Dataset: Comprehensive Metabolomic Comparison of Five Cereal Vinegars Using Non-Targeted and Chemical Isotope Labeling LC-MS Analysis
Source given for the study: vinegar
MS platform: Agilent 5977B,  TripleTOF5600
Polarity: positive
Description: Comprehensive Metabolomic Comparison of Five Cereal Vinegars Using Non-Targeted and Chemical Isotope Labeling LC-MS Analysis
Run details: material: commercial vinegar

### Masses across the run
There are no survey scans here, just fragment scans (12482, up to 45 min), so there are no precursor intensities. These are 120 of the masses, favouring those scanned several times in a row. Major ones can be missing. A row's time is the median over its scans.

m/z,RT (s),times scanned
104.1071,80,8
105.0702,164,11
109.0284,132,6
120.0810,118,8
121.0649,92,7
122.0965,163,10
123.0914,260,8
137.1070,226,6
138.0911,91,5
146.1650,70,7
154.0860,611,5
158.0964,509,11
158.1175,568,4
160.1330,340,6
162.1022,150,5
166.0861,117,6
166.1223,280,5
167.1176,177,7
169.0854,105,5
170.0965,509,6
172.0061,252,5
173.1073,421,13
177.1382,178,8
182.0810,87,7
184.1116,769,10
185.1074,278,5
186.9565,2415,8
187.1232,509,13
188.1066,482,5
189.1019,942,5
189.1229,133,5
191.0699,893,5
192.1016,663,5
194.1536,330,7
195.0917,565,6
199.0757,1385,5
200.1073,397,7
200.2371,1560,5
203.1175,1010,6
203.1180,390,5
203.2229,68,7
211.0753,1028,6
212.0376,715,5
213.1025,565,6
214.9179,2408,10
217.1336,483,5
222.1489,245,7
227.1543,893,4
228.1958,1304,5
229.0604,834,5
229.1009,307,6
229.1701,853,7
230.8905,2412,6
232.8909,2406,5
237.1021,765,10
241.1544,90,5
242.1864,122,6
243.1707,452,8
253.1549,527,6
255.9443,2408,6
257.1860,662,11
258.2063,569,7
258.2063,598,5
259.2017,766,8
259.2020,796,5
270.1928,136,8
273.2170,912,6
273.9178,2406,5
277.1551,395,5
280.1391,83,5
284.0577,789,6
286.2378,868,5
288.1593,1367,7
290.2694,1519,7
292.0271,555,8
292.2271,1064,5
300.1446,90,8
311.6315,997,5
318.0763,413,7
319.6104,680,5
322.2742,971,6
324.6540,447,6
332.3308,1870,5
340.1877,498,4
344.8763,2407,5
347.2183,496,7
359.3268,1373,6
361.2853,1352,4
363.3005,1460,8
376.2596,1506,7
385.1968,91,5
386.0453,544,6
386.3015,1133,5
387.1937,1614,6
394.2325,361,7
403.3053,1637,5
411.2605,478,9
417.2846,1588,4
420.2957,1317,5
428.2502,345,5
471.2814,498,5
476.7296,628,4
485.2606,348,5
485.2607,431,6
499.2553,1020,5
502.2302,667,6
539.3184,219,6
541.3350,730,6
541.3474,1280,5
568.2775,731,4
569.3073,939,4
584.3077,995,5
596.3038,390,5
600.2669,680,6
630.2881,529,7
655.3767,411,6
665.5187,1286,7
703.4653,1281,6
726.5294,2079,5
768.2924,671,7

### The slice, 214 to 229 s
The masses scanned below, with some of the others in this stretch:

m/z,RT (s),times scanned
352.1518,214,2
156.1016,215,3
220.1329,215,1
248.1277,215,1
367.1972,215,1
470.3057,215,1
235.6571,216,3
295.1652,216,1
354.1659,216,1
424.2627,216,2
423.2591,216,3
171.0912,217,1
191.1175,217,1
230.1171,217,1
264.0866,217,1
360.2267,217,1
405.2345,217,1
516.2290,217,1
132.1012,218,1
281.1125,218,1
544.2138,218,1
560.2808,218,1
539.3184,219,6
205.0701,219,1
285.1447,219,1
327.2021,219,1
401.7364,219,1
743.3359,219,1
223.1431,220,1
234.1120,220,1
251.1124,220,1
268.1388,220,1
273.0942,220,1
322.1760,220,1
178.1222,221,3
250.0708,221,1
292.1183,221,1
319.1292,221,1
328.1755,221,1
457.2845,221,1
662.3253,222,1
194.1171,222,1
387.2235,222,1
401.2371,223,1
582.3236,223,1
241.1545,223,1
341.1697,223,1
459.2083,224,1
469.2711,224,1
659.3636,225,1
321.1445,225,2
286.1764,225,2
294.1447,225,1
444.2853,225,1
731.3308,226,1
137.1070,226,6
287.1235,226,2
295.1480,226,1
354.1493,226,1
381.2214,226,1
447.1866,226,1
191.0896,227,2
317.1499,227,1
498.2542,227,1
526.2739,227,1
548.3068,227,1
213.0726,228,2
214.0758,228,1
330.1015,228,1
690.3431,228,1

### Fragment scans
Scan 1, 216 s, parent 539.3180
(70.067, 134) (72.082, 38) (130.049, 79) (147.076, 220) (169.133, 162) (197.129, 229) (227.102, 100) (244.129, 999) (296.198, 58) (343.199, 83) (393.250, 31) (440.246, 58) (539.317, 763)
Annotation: [M+H]+ of C25H42N6O7; a weak lead is CC(C)C(N)C(=O)N1CCCC1C(=O)NC(C(=O)N1CCCC1C(=O)NC(CCC(N)=O)C(=O)O)C(C)C or something close to it. Confidence 0.63.
Annotated peaks:
- 539.317 C25H43N6O7+ (precursor)
- 343.199 C15H27N4O5+
- 296.198 C15H26N3O3+
- 227.102 C10H15N2O4+
- 197.129 C10H17N2O2+
- 147.076 C5H11N2O3+

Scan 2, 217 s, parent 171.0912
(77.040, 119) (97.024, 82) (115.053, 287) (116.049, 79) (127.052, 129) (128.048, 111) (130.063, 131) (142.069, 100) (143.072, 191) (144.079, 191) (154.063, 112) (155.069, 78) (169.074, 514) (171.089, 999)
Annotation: Small ions: 116.049 C8H6N+.

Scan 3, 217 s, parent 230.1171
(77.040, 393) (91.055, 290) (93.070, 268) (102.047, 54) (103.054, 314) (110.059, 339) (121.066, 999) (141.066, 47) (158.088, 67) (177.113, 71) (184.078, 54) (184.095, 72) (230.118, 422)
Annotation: Ion formula C14H16NO2+; adduct and structure open. This ion alone may not settle the call. Confidence 0.91.
Annotated peaks:
- 230.118 C14H16NO2+ (precursor)
- 121.066 C8H9O+
- 103.054 C8H7+
- 93.070 C7H9+
- 91.055 C7H7+

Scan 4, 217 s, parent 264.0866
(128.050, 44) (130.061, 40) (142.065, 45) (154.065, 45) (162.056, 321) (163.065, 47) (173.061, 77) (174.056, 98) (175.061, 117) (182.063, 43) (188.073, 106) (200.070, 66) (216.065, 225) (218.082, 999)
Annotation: Likely formula C13H13NO5 ([M+H]+, ion C13H14NO5+). Confidence 0.95.
Annotated peaks:
- 218.082 C12H12NO3+ loss of CH2O2
- 216.065 C12H10NO3+ loss of CH4O2
- 200.070 C12H10NO2+ loss of CH2O2 + H2O
- 175.061 C7H11O5+ loss of C6H3N
- 174.056 C10H8NO2+ loss of C3H6O3
- 173.061 C11H9O2+ loss of C2H5NO3
- 162.056 C9H8NO2+
- 154.065 C11H8N+
- 142.065 C10H8N+
- 128.050 C9H6N+

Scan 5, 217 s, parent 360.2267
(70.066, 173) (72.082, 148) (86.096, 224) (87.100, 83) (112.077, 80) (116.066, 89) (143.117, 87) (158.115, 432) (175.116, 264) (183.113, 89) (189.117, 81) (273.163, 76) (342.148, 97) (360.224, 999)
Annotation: Ion formula probably C15H30N5O5+. This scan alone may not settle the call.

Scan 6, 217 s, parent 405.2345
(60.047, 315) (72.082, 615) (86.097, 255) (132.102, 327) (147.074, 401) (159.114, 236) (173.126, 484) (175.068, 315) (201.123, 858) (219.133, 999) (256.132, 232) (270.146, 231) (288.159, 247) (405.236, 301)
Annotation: Small ions: 86.097 C5H12N+, 72.082 C4H10N+.

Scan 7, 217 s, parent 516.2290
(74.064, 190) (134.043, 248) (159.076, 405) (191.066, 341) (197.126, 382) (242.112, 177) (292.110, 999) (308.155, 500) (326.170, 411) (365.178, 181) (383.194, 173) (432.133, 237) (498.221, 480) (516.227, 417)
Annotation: Ion C23H28F2N9O3+; neutral C23H27F2N9O3, RDBE 14; structure open.
Annotated peaks:
- 516.227 C23H28F2N9O3+ (precursor)
- 498.221 C23H26F2N9O2+ loss of H2O
- 432.133 C17H16F2N9O3+ loss of C6H12
- 134.043 C5H6F2NO+

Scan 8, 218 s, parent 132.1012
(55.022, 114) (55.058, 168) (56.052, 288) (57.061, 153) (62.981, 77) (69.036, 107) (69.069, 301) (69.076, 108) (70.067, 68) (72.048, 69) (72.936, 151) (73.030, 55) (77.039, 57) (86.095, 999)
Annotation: Ion formula probably C6H14NO2+. This scan alone may not settle the call.

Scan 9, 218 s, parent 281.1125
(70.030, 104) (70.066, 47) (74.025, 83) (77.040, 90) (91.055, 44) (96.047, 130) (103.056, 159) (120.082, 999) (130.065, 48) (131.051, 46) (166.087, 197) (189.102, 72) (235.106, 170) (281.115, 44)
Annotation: Likely formula C13H16N2O5 ([M+H]+, ion C13H17N2O5+). Confidence 0.91.
Candidates for C13H16N2O5 [M+H]+, with the chance of each:
- beta-aspartyl-phenylalanine, NC(CC(=O)NC(Cc1ccccc1)C(=O)O)C(=O)O: 0.54
- Asp-Phe, NC(CC(=O)O)C(=O)NC(Cc1ccccc1)C(=O)O: 0.06
- none of these: 0.40
Annotated peaks:
- 281.115 C13H17N2O5+ (precursor)
- 189.102 C11H13N2O+ loss of C2H4O4
- 166.087 C9H12NO2+
- 130.065 C9H8N+
- 120.082 C8H10N+
- 91.055 C7H7+
- 77.040 C6H5+
- 74.025 C2H4NO2+
- 70.066 C4H8N+

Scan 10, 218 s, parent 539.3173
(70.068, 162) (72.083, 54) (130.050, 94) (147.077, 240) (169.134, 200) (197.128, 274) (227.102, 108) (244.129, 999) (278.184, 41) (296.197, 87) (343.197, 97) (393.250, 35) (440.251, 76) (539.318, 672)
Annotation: [M+H]+ of C25H42N6O7; a weak lead is CC(C)C(N)C(=O)N1CCCC1C(=O)NC(C(=O)N1CCCC1C(=O)NC(CCC(N)=O)C(=O)O)C(C)C or something close to it. Confidence 0.63. Likely class: Carboxylic acids and derivatives.
Annotated peaks:
- 539.318 C25H43N6O7+ (precursor)
- 440.251 C20H34N5O6+ loss of C5H9NO
- 343.197 C15H27N4O5+
- 296.197 C15H26N3O3+
- 278.184 C10H24N5O4+
- 244.129 C10H18N3O4+
- 197.128 C10H17N2O2+
- 169.134 C9H17N2O+
- 147.077 C5H11N2O3+
- 130.050 C5H8NO3+

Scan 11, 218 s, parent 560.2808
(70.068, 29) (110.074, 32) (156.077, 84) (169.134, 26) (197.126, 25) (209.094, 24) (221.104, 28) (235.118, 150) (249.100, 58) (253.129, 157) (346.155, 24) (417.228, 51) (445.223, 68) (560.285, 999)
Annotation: Likely formula C26H37N7O7 ([M+H]+, ion C26H38N7O7+). Confidence 0.96.
Annotated peaks:
- 560.285 C26H38N7O7+ (precursor)
- 249.100 C11H13N4O3+
- 209.094 C10H13N2O3+
- 197.126 C5H17N4O4+
- 169.134 C9H17N2O+
- 156.077 C6H10N3O2+

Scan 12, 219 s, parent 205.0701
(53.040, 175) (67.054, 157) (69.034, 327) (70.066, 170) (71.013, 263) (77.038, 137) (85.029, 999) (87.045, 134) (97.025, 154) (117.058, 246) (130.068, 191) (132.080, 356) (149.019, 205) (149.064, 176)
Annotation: Small ions: 87.045 C4H7O2+, 85.029 C4H5O2+, 71.013 C3H3O2+, 70.066 C4H8N+, 67.054 C5H7+.

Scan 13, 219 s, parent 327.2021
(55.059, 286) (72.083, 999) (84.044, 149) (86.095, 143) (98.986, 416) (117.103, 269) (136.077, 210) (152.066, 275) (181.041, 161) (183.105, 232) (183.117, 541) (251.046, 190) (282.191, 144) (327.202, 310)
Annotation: Ion formula C15H27N4O4+; adduct and structure open. This ion alone may not settle the call.

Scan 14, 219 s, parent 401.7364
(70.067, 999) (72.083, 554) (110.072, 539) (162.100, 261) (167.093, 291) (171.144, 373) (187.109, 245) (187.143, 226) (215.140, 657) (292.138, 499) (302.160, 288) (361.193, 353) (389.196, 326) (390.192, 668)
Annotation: Unknown.

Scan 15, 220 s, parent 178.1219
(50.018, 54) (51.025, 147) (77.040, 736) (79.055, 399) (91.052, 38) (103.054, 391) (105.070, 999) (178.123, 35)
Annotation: Ion formula C11H16NO+; adduct and structure open. Confidence 1.00.
Annotated peaks:
- 178.123 C11H16NO+ (precursor)
- 105.070 C8H9+ loss of C3H7NO
- 103.054 C8H7+ loss of C3H9NO
- 79.055 C6H7+ loss of C5H9NO
- 77.040 C6H5+

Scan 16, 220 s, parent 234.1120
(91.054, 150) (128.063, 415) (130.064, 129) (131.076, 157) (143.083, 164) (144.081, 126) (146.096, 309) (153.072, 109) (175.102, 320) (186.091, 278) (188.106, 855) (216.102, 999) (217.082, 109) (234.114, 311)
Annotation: Likely formula C13H15NO3 ([M+H]+, ion C13H16NO3+). Confidence 0.93.
Annotated peaks:
- 234.114 C13H16NO3+ (precursor)
- 216.102 C13H14NO2+ loss of H2O
- 186.091 C12H12NO+ loss of CH4O2
- 146.096 C10H12N+ loss of C3H4O3
- 144.081 C10H10N+ loss of C3H6O3
- 128.063 C10H8+•
- 91.054 C7H7+

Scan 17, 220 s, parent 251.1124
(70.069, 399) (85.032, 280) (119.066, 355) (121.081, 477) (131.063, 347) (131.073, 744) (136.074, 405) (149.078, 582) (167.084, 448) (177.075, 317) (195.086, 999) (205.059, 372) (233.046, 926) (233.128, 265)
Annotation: Not annotated.

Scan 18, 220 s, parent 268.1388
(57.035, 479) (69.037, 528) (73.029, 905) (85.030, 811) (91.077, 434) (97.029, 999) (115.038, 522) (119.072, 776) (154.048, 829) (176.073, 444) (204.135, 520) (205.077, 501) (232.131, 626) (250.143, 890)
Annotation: Ion formula probably C10H22NO7+.

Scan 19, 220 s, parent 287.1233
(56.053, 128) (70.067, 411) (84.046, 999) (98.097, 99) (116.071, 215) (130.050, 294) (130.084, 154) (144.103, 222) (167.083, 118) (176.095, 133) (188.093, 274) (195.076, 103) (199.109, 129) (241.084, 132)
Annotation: Likely formula C12H18N2O6 ([M+H]+, ion C12H19N2O6+).

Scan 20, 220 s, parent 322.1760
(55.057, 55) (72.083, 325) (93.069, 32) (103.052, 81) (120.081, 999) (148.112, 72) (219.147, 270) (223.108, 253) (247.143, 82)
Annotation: [M+H]+ of C16H23N3O4; probably Val-Phe-Gly, CC(C)C(N)C(=O)NC(Cc1ccccc1)C(=O)NCC(=O)O or a near isomer. Confidence 0.72. Likely class: Polypeptides.
Annotated peaks:
- 247.143 C14H19N2O2+ loss of C2H5NO2
- 223.108 C11H15N2O3+ loss of C5H9NO
- 148.112 C10H14N+
- 120.081 C8H10N+

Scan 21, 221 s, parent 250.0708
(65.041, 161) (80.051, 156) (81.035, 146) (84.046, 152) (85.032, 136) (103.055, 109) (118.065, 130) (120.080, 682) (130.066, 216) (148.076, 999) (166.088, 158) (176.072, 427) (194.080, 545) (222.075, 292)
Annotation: Mass differences fit C2H2O3 to 176.072. Small ions: 130.066 C9H8N+, 118.065 C8H8N+, 103.055 C8H7+.

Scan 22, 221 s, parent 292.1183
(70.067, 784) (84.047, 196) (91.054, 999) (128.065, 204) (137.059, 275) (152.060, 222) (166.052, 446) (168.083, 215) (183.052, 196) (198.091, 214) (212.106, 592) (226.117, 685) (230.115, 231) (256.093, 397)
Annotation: Not annotated.

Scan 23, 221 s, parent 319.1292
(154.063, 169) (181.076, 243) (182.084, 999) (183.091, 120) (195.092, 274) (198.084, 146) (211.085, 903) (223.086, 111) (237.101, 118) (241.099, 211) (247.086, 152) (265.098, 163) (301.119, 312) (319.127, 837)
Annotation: Ranked ion formulas (unconfirmed): C16H19N2O5+, score 0.82. The first would be C16H18N2O5 as [M+H]+. Assuming C16H19N2O5+: fragments: 301.119 C16H17N2O4+, 265.098 C16H13N2O2+, 247.086 C16H11N2O+, 241.099 C14H13N2O2+, 223.086 C14H11N2O+, 195.092 C13H11N2+, 183.091 C12H11N2+, 181.076 C12H9N2+. Mass differences fit H2O to 301.119, 3 H2O to 265.098.

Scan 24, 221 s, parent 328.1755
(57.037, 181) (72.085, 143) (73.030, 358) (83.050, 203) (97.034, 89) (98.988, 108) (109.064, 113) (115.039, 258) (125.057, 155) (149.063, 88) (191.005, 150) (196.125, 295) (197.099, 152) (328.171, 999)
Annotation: Small ions: 115.039 C5H7O3+, 83.050 C5H7O+.

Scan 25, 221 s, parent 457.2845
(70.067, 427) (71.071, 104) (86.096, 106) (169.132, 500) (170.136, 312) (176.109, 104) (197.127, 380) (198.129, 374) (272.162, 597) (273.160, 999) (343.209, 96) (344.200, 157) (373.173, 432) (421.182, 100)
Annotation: Likely formula C21H37N5O6 ([M+H]+, ion C21H38N5O6+). Confidence 0.90. Likely class: Polypeptides. The selected precursor is its M+1 isotope peak.

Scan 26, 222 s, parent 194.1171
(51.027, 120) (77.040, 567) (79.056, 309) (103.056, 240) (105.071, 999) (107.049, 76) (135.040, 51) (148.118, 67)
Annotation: Ion formula C11H16NO2+; adduct and structure open. Confidence 1.00.
Annotated peaks:
- 107.049 C7H7O+ loss of C4H9NO
- 105.071 C8H9+ loss of C3H7NO2
- 103.056 C8H7+ loss of C3H9NO2
- 79.056 C6H7+
- 77.040 C6H5+

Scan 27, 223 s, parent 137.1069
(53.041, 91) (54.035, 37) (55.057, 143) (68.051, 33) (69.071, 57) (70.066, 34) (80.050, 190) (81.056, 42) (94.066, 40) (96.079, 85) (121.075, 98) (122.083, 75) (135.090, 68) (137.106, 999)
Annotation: [M+H]+ of 2,3,5,6-Tetramethylpyrazine (C8H12N2); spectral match. Cc1nc(C)c(C)nc1C.
Annotated peaks:
- 137.106 C8H13N2+ (precursor)
- 94.066 C6H8N+ loss of C2H5N
- 80.050 C5H6N+ loss of C3H7N
- 70.066 C4H8N+ loss of C4H5N
- 69.071 C5H9+ loss of C3H4N2
- 68.051 C4H6N+ loss of C4H7N
- 54.035 C3H4N+ loss of C5H9N

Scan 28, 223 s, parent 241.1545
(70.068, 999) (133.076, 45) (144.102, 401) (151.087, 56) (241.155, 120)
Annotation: Ion formula probably C12H21N2O3+. Some main peaks are unassigned, so the spectrum may be mixed.

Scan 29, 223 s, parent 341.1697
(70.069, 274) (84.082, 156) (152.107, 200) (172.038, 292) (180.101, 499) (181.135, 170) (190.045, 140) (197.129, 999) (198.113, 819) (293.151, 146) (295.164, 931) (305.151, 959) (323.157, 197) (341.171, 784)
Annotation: Ion formula C16H25N2O6+; adduct and structure open. Confidence 1.00.
Candidates for C16H24N2O6 [M+H]+, with the chance of each:
- Miridesap, O=C(O)C1CCCN1C(=O)CCCCC(=O)N1CCCC1C(=O)O: 0.18
- none of these: 0.82
Annotated peaks:
- 341.171 C16H25N2O6+ (precursor)
- 305.151 C16H21N2O4+ loss of 2 H2O
- 295.164 C15H23N2O4+ loss of CH2O2
- 293.151 C15H21N2O4+ loss of CH4O2
- 198.113 C10H16NO3+
- 197.129 C10H17N2O2+
- 180.101 C10H14NO2+
- 172.038 C7H8O5+•
- 152.107 C9H14NO+
- 84.082 C5H10N+

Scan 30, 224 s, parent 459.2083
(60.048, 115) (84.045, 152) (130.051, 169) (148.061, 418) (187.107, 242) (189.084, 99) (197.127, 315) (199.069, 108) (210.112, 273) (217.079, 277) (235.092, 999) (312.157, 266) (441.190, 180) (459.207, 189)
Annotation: Likely formula C19H30N4O9 ([M+H]+, ion C19H31N4O9+). Confidence 0.95.
Annotated peaks:
- 459.207 C19H31N4O9+ (precursor)
- 312.157 C14H22N3O5+
- 235.092 C8H15N2O6+
- 187.107 C8H15N2O3+
- 148.061 C5H10NO4+
- 130.051 C5H8NO3+
- 84.045 C4H6NO+

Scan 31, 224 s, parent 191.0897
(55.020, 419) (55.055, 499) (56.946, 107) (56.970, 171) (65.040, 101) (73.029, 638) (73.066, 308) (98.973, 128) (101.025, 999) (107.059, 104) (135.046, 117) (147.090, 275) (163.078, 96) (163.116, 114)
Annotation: Small ions: 55.055 C4H7+.

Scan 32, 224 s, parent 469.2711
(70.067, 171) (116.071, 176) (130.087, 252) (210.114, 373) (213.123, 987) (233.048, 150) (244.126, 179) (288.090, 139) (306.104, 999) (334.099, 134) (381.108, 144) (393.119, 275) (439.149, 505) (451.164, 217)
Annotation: Small ions: 116.071 C5H10NO2+.

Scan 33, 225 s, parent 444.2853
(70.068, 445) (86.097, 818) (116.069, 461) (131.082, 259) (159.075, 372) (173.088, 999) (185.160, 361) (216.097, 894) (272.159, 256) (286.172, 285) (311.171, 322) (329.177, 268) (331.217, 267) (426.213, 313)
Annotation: Small ions: 86.097 C5H12N+.

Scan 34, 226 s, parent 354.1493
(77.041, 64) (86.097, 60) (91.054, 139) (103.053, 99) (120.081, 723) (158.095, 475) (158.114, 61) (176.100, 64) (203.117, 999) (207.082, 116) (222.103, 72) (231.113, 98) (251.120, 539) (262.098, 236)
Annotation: [M+H]+ of C16H23N3O4S; a weak lead is Phe-Met-Gly, CSCCC(NC(=O)C(N)Cc1ccccc1)C(=O)NCC(=O)O or something close to it. Confidence 0.67.
Annotated peaks:
- 231.113 C13H15N2O2+
- 222.103 C14H12N3+
- 120.081 C8H10N+
- 91.054 C7H7+
- 86.097 C5H12N+

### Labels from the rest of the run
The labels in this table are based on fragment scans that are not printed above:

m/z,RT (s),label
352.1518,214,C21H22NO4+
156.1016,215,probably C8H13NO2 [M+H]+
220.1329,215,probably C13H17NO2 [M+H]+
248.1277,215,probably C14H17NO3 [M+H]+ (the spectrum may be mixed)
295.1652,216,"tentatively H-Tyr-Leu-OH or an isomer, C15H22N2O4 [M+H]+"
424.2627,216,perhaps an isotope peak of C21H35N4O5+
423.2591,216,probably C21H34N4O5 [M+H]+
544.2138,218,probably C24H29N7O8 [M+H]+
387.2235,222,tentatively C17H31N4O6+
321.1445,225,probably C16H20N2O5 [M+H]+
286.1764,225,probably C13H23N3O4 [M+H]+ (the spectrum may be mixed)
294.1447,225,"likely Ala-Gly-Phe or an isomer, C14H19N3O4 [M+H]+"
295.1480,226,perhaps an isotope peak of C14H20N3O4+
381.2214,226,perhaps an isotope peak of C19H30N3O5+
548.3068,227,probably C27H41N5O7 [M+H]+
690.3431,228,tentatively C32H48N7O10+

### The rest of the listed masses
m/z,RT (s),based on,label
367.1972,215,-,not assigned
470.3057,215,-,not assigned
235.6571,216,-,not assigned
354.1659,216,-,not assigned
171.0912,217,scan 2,not assigned
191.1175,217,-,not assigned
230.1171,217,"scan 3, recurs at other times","probably C14H16NO2+ (perhaps background, or a peak's tail)"
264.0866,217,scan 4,probably C13H13NO5 [M+H]+
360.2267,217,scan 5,tentatively C15H30N5O5+
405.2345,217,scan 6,not assigned
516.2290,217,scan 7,C23H28F2N9O3+
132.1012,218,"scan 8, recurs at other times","tentatively C6H14NO2+ (perhaps background, or a peak's tail)"
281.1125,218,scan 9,probably C13H16N2O5 [M+H]+
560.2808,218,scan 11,probably C26H37N7O7 [M+H]+
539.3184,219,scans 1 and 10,"tentatively CC(C)C(N)C(=O)N1CCCC1C(=O)NC(C(=O)N1CCCC1C(=O)NC(CCC(N)=O)C(=O)O)C(C)C or an isomer, C25H42N6O7 [M+H]+"
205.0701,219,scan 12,not assigned
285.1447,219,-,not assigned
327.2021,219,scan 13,probably C15H27N4O4+
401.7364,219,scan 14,not assigned
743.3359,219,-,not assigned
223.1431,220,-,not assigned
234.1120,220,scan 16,probably C13H15NO3 [M+H]+
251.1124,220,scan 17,not assigned
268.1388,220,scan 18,tentatively C10H22NO7+
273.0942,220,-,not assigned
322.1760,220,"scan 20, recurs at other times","likely Val-Phe-Gly or an isomer, C16H23N3O4 [M+H]+ (perhaps background, or a peak's tail)"
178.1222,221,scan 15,C11H16NO+
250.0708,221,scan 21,not assigned
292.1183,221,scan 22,not assigned
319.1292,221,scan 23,not assigned
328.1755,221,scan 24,not assigned
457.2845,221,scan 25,perhaps an isotope peak of C21H38N5O6+
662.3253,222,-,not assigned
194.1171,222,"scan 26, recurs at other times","C11H16NO2+ (perhaps background, or a peak's tail)"
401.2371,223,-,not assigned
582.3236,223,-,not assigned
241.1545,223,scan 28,tentatively C12H21N2O3+ (the spectrum may be mixed)
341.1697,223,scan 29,C16H25N2O6+
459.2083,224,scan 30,probably C19H30N4O9 [M+H]+
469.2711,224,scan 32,not assigned
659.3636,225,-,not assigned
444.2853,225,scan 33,not assigned
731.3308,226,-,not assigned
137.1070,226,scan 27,"putatively 2,3,5,6-Tetramethylpyrazine, C8H12N2 [M+H]+"
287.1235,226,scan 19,probably C12H18N2O6 [M+H]+
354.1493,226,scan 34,"tentatively Phe-Met-Gly or an isomer, C16H23N3O4S [M+H]+"
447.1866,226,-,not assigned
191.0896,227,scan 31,not assigned
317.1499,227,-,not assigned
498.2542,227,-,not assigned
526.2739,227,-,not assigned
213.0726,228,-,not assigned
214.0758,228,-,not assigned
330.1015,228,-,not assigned